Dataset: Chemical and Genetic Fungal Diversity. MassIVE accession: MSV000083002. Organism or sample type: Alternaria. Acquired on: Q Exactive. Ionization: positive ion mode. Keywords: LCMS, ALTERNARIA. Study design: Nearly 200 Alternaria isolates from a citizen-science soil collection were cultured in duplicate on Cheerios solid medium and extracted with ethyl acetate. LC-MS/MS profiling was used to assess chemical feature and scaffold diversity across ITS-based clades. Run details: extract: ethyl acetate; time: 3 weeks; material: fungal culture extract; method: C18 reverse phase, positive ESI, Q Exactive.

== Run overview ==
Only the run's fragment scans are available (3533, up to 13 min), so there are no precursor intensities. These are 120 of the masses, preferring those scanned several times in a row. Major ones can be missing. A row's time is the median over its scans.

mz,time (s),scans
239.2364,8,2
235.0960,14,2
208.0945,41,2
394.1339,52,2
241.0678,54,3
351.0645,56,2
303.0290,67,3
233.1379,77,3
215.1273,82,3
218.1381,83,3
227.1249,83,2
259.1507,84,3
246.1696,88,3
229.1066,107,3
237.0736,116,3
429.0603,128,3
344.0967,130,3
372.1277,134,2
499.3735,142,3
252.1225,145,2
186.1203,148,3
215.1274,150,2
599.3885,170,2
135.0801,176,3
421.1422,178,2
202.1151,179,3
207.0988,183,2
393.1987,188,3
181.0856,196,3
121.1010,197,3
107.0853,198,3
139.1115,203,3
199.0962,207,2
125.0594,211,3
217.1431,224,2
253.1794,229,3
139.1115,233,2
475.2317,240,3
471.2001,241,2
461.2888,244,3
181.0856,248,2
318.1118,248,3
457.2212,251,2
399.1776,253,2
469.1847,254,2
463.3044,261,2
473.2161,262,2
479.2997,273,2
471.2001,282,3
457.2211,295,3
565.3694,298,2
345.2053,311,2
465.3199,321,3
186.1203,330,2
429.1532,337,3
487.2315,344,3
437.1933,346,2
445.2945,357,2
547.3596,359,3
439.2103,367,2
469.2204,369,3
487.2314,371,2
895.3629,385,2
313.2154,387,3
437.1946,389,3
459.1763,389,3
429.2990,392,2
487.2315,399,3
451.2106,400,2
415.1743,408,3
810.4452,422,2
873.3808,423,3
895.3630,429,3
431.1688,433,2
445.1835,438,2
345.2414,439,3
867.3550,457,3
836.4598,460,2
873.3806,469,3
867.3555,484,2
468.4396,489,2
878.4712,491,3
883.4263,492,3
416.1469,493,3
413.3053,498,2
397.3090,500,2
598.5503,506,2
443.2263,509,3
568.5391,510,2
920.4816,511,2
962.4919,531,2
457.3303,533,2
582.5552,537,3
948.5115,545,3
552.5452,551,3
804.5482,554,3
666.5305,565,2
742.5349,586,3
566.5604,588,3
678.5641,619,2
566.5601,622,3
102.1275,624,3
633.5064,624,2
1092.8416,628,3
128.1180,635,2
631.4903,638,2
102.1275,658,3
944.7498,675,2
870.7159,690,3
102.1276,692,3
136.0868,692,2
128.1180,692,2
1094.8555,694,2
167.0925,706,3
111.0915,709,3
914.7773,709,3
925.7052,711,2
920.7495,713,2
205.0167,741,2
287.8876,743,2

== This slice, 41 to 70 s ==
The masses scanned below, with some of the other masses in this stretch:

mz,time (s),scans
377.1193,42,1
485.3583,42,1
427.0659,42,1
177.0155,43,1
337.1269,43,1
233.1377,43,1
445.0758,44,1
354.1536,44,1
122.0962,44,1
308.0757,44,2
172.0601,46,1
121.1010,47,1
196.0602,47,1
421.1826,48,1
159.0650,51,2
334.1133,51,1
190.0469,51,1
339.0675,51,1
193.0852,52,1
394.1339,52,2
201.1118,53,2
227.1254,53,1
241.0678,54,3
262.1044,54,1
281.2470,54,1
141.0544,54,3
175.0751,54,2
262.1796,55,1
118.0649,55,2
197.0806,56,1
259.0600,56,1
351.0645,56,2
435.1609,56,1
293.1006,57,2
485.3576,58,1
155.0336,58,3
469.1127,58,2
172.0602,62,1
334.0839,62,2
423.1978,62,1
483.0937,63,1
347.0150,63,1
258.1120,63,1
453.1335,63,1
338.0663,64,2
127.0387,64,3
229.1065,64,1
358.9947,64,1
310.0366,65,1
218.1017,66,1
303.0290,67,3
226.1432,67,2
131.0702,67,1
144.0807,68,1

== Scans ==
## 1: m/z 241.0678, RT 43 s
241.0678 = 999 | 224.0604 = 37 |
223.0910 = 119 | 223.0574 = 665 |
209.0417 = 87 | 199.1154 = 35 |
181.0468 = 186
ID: Ion C9H14NaO6+, likely [M+Na]+ of C9H14O6; structure open. Confidence 0.98.
Peak formulas, by exact mass: 241.0678 = precursor; 223.0574 = C9H12NaO5+; 209.0417 = C8H10NaO5+; 181.0468 = C7H10NaO4+

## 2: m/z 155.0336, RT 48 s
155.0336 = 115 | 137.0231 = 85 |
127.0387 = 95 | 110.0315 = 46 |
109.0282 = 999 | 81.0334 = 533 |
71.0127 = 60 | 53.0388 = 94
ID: Ion formula C7H7O4+; adduct and structure open. Confidence 1.00.
Peak formulas, by exact mass: 155.0336 = precursor; 137.0231 = C7H5O3+; 127.0387 = C6H7O3+; 109.0282 = C6H5O2+; 81.0334 = C5H5O+; 71.0127 = C3H3O2+; 53.0388 = C4H5+

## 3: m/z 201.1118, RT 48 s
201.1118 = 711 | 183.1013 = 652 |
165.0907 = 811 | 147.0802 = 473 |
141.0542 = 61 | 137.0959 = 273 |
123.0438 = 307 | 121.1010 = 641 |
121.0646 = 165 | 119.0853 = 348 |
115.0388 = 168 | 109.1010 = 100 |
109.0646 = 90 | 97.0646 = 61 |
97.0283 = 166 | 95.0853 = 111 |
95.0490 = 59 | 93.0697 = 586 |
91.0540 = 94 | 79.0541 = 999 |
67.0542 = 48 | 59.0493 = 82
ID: Ion formula C10H17O4+; adduct and structure open. Confidence 1.00.
Peak formulas, by exact mass: 201.1118 = precursor; 183.1013 = C10H15O3+; 165.0907 = C10H13O2+; 147.0802 = C10H11O+; 141.0542 = C7H9O3+; 137.0959 = C9H13O+; 123.0438 = C7H7O2+; 121.0646 = C8H9O+; 119.0853 = C9H11+; 115.0388 = C5H7O3+; 109.1010 = C8H13+; 109.0646 = C7H9O+; 97.0646 = C6H9O+; 97.0283 = C5H5O2+; 95.0853 = C7H11+; 95.0490 = C6H7O+; 93.0697 = C7H9+; 91.0540 = C7H7+; 79.0541 = C6H7+; 67.0542 = C5H7+; 59.0493 = C3H7O+

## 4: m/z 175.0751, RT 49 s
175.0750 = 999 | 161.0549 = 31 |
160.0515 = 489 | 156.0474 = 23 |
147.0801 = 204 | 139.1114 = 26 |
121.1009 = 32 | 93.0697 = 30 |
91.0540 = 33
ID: Ion formula C11H11O2+; adduct and structure open. Confidence 1.00.
Peak formulas, by exact mass: 175.0750 = precursor; 160.0515 = C10H8O2+•; 147.0801 = C10H11O+; 93.0697 = C7H9+; 91.0540 = C7H7+

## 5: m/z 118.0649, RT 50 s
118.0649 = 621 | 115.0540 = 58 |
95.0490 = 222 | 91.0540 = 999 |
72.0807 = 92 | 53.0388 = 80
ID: Ion formula C8H8N+; adduct and structure open. Confidence 1.00.
Peak formulas, by exact mass: 118.0649 = precursor; 91.0540 = C7H7+; 53.0388 = C4H5+

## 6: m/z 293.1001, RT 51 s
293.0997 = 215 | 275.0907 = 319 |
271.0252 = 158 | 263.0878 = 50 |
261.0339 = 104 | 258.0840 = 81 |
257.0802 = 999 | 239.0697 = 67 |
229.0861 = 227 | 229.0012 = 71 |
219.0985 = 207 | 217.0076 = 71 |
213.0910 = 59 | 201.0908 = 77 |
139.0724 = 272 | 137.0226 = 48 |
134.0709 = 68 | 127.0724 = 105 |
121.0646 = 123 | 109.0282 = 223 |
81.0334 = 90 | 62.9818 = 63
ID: [M+H]+ of C15H16O6; a weak lead is Altenuene, COc1cc(O)c2c(c1)C1=CC(O)C(O)CC1(C)OC2=O or something close to it. Confidence 0.58.
Peak formulas, by exact mass: 293.0997 = precursor; 275.0907 = C15H15O5+; 257.0802 = C15H13O4+; 239.0697 = C15H11O3+; 229.0861 = C14H13O3+; 213.0910 = C14H13O2+; 201.0908 = C13H13O2+; 137.0226 = C7H5O3+; 121.0646 = C8H9O+; 109.0282 = C6H5O2+; 81.0334 = C5H5O+
Possible structures for C15H16O6 [M+H]+ (probability): Altenuene, COc1cc(O)c2c(c1)C1=CC(O)C(O)CC1(C)OC2=O: 48%; not listed: 52%

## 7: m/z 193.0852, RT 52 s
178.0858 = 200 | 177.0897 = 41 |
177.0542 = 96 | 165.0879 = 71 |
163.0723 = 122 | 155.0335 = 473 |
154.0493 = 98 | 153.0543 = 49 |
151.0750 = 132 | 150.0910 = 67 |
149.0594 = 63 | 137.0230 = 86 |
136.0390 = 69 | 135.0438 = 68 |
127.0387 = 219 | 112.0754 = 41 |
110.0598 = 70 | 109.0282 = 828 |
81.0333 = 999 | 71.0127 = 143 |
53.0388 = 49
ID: Ion C11H13O3+, likely [M+H]+ of C11H12O3; structure open. Confidence 0.72.
Peak formulas, by exact mass: 177.0542 = C10H9O3+; 153.0543 = C8H9O3+; 151.0750 = C9H11O2+; 149.0594 = C9H9O2+; 137.0230 = C7H5O3+; 135.0438 = C8H7O2+; 127.0387 = C6H7O3+; 109.0282 = C6H5O2+; 81.0333 = C5H5O+; 71.0127 = C3H3O2+; 53.0388 = C4H5+

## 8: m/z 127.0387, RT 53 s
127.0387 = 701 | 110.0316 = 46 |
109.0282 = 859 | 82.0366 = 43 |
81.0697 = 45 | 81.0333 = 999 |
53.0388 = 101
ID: Ion formula C6H7O3+; adduct and structure open. Confidence 1.00.
Peak formulas, by exact mass: 127.0387 = precursor; 109.0282 = C6H5O2+; 81.0333 = C5H5O+; 53.0388 = C4H5+

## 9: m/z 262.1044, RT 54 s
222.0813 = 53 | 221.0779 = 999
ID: Ion C12H17NNaO4+, likely [M+Na]+ of C12H17NO4; structure open. This ion alone may not settle the call. Confidence 0.89.
Peak formulas, by exact mass: 221.0779 = C10H14NaO4+

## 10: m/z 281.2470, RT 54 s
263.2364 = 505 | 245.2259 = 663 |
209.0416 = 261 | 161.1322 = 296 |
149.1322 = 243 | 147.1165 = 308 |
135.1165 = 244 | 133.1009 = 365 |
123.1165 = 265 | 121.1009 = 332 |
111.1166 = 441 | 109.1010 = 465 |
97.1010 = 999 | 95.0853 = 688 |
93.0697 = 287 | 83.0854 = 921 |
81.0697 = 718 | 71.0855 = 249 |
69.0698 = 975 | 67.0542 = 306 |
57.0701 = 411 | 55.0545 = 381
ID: Ion formula C18H33O2+; adduct and structure open. Confidence 1.00.
Peak formulas, by exact mass: 263.2364 = C18H31O+; 245.2259 = C18H29+; 149.1322 = C11H17+; 147.1165 = C11H15+; 135.1165 = C10H15+; 133.1009 = C10H13+; 123.1165 = C9H15+; 111.1166 = C8H15+; 109.1010 = C8H13+; 97.1010 = C7H13+; 95.0853 = C7H11+; 93.0697 = C7H9+; 83.0854 = C6H11+; 81.0697 = C6H9+; 71.0855 = C5H11+; 69.0698 = C5H9+; 67.0542 = C5H7+; 57.0701 = C4H9+; 55.0545 = C4H7+

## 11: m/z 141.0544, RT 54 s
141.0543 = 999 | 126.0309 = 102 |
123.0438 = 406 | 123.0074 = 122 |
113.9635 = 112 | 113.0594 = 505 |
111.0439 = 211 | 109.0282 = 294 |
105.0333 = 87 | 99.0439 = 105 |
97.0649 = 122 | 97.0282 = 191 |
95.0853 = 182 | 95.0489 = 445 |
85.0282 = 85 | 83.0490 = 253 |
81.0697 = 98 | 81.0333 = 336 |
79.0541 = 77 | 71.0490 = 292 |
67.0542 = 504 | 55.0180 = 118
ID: Ion formula C7H9O3+; adduct and structure open. Confidence 0.99.
Peak formulas, by exact mass: 141.0543 = precursor; 126.0309 = C6H6O3+•; 123.0438 = C7H7O2+; 113.0594 = C6H9O2+; 111.0439 = C6H7O2+; 109.0282 = C6H5O2+; 105.0333 = C7H5O+; 99.0439 = C5H7O2+; 97.0649 = C6H9O+; 97.0282 = C5H5O2+; 95.0489 = C6H7O+; 85.0282 = C4H5O2+; 83.0490 = C5H7O+; 81.0333 = C5H5O+; 79.0541 = C6H7+; 71.0490 = C4H7O+; 67.0542 = C5H7+; 55.0180 = C3H3O+

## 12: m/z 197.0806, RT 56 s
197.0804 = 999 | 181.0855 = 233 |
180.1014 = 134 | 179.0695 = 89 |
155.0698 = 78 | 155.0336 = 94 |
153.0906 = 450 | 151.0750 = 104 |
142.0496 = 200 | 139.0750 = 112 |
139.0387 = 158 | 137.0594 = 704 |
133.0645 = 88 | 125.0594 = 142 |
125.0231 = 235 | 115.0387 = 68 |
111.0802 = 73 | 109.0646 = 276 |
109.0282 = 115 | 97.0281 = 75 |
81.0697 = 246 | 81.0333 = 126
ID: Ion C10H13O4+, likely [M+H]+ of C10H12O4; structure open. Confidence 0.92.
Peak formulas, by exact mass: 197.0804 = precursor; 179.0695 = C10H11O3+; 155.0698 = C8H11O3+; 155.0336 = C7H7O4+; 153.0906 = C9H13O2+; 151.0750 = C9H11O2+; 139.0750 = C8H11O2+; 139.0387 = C7H7O3+; 137.0594 = C8H9O2+; 133.0645 = C9H9O+; 125.0594 = C7H9O2+; 125.0231 = C6H5O3+; 115.0387 = C5H7O3+; 111.0802 = C7H11O+; 109.0646 = C7H9O+; 109.0282 = C6H5O2+; 97.0281 = C5H5O2+; 81.0697 = C6H9+; 81.0333 = C5H5O+

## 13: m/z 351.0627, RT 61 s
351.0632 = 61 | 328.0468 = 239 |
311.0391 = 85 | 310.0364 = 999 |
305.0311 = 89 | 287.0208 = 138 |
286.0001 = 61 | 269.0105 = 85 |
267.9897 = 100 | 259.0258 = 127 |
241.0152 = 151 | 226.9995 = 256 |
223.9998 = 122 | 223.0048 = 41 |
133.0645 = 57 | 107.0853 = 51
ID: Likely iron adduct ion: FeC14H19N2O5+. Confidence 0.74.

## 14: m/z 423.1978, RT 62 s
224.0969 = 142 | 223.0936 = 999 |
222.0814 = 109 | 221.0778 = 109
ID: Tentative composition C20H32NaO8+. Confidence 0.86.
Peak formulas, by exact mass: 223.0936 = C10H16NaO4+; 221.0778 = C10H14NaO4+

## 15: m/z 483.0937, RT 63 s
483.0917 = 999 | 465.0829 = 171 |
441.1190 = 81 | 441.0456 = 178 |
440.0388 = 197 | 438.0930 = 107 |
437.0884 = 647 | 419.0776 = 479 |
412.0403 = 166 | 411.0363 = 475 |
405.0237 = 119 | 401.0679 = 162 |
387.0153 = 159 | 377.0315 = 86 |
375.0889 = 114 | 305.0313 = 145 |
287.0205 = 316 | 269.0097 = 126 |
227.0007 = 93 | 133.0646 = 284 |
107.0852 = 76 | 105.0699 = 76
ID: Losses from the precursor: H2O to 465.0829, CH2O2 to 437.0884, CH2O2 + H2O to 419.0776. Fragments with one fitting formula: 107.0852 C8H11+, 105.0699 C8H9+. Ranked ion formulas (unconfirmed): C20H20N4NaO7S+ 0.16. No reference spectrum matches.

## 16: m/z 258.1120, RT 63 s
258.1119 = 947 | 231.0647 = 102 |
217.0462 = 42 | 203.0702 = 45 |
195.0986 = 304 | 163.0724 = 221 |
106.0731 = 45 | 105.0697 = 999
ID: Tentative composition C15H16NO3+. The call may need more than this one scan. Confidence 0.78.
Peak formulas, by exact mass: 258.1119 = precursor; 203.0702 = C12H11O3+; 105.0697 = C8H9+

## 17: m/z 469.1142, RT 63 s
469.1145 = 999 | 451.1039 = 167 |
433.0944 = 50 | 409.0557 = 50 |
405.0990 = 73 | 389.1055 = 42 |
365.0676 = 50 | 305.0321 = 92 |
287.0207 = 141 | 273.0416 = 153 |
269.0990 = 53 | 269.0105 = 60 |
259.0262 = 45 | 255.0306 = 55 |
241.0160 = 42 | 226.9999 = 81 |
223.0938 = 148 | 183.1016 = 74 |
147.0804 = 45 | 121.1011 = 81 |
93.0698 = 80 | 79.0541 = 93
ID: Losses from the precursor: H2O to 451.1039, 2 H2O to 433.0944, CH2O2 + H2O to 405.0990. Fragments with one fitting formula: 93.0698 C7H9+, 79.0541 C6H7+. Formula: undetermined. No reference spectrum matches.

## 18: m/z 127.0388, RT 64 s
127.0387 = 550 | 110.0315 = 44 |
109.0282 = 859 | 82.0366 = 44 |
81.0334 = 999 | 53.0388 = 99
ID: Ion formula C6H7O3+; adduct and structure open. Confidence 1.00.
Peak formulas, by exact mass: 127.0387 = precursor; 109.0282 = C6H5O2+; 81.0334 = C5H5O+; 53.0388 = C4H5+

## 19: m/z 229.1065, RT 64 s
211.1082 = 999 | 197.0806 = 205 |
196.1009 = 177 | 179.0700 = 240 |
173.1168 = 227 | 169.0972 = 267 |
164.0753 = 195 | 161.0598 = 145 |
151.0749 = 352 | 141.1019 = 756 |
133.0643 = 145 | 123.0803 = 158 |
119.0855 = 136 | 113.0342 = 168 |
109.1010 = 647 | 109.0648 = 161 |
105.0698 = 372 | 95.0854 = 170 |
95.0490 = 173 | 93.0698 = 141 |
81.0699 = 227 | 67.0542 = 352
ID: Losses from the precursor: CH4O to 197.0806, C6H10O5 to 67.0542. Fragments with one fitting formula: 173.1168 C9H17O3+, 169.0972 C8H13N2O2+, 123.0803 C8H11O+, 119.0855 C9H11+, 109.1010 C8H13+, 109.0648 C7H9O+, 105.0698 C8H9+, 95.0854 C7H11+, 95.0490 C6H7O+, 93.0698 C7H9+, 81.0699 C6H9+, 67.0542 C5H7+. Formula: undetermined. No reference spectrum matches.

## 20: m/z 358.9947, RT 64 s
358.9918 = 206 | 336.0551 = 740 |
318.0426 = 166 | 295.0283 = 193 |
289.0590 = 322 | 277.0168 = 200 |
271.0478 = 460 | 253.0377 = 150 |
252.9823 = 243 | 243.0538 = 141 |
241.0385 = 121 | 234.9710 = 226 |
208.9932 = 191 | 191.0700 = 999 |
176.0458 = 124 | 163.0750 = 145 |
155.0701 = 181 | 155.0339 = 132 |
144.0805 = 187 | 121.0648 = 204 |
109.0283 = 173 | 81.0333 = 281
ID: Fragments with one fitting formula: 155.0701 C8H11O3+, 155.0339 C7H7O4+, 144.0805 C10H10N+, 121.0648 C8H9O+, 109.0283 C6H5O2+, 81.0333 C5H5O+. Formula: undetermined. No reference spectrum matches.

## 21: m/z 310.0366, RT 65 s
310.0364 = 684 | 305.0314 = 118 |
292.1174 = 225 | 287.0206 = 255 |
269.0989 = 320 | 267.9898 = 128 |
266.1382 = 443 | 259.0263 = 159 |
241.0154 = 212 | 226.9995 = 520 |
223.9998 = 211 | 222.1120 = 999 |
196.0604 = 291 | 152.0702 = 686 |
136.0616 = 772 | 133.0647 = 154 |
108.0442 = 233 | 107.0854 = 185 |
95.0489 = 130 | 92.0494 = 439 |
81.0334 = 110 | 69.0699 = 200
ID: Likely iron adduct ion: FeC12H16NO5+. A better scan would help confirm this. Confidence 0.71.

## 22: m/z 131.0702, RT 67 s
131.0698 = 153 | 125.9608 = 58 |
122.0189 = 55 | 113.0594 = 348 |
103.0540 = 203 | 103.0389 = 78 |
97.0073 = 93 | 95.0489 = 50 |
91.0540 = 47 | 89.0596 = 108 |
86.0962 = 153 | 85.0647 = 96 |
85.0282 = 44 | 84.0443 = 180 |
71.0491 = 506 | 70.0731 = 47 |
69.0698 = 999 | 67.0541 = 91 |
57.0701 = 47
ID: Losses from the precursor: H2O to 113.0594, C2H2O to 89.0596, C2H4O2 to 71.0491. Fragments with one fitting formula: 113.0594 C6H9O2+, 103.0389 C4H7O3+, 89.0596 C4H9O2+, 85.0647 C5H9O+, 84.0443 C4H6NO+, 71.0491 C4H7O+, 69.0698 C5H9+, 67.0541 C5H7+. Possible markers: 84.0443 (glutamate or glutamine fragment). Formula: undetermined. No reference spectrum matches.

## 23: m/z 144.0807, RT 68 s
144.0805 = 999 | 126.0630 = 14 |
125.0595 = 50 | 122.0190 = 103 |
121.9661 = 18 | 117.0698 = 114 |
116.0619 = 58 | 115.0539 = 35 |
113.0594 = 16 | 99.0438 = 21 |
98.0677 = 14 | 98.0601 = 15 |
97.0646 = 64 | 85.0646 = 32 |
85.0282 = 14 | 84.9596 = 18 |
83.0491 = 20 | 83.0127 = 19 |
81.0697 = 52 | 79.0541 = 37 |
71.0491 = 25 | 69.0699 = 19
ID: Tentative composition C10H10N+.

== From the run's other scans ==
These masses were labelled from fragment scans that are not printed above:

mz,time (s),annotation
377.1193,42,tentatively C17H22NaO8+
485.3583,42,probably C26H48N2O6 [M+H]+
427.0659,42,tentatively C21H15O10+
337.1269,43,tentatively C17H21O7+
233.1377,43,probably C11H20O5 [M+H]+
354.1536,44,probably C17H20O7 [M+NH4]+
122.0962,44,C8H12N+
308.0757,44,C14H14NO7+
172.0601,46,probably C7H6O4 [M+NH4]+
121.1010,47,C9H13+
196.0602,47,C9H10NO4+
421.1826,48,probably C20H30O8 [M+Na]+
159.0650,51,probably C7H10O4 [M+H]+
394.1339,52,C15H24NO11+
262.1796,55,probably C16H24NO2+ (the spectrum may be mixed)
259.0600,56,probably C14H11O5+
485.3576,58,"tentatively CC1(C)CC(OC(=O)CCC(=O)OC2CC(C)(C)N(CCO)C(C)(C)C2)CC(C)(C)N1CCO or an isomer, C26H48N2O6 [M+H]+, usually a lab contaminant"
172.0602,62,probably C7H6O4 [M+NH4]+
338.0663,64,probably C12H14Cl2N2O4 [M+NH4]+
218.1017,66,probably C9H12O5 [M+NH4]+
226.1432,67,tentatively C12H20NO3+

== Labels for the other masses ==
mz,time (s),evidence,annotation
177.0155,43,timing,probably [M+Na]+ of the molecule that gives 172.0601 (C7H6O4)
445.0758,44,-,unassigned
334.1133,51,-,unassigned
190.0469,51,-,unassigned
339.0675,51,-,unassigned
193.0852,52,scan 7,probably C11H12O3 [M+H]+
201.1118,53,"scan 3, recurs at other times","C10H17O4+ (perhaps background, or a peak's tail)"
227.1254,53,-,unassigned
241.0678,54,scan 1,probably C9H14O6 [M+Na]+
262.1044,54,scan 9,probably C12H17NO4 [M+Na]+
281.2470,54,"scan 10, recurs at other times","C18H33O2+ (perhaps background, or a peak's tail)"
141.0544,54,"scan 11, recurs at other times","C7H9O3+ (perhaps background, or a peak's tail)"
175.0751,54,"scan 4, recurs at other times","C11H11O2+ (perhaps background, or a peak's tail)"
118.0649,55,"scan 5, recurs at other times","C8H8N+ (perhaps background, or a peak's tail)"
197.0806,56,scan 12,probably C10H12O4 [M+H]+
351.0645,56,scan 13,probably an iron adduct ion
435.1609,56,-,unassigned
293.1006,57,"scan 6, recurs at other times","tentatively Altenuene or an isomer, C15H16O6 [M+H]+ (perhaps background, or a peak's tail)"
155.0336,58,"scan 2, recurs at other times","C7H7O4+ (perhaps background, or a peak's tail)"
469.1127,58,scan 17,unassigned
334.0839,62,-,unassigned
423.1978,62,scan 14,tentatively C20H32NaO8+
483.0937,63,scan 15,unassigned
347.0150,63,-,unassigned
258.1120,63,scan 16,tentatively C15H16NO3+
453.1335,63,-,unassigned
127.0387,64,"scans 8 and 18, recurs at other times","C6H7O3+ (perhaps background, or a peak's tail)"
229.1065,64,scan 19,unassigned
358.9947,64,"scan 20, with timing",probably [M+K]+ of the molecule that gives 338.0663 (C12H14Cl2N2O4)
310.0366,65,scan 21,probably an iron adduct ion
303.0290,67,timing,probably [M+H-H2O]+ of the molecule that gives 338.0663 (C12H14Cl2N2O4)
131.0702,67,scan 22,unassigned
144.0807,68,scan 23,tentatively C10H10N+

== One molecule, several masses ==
- At 46 s, 2 masses probably come from one molecule, C7H6O4: 172.0601 [M+NH4]+ and 177.0155 [M+Na]+.
- At 64 s, 3 masses probably come from one molecule, C12H14Cl2N2O4: 338.0663 [M+NH4]+, 358.9947 [M+K]+ and 303.0290 [M+H-H2O]+.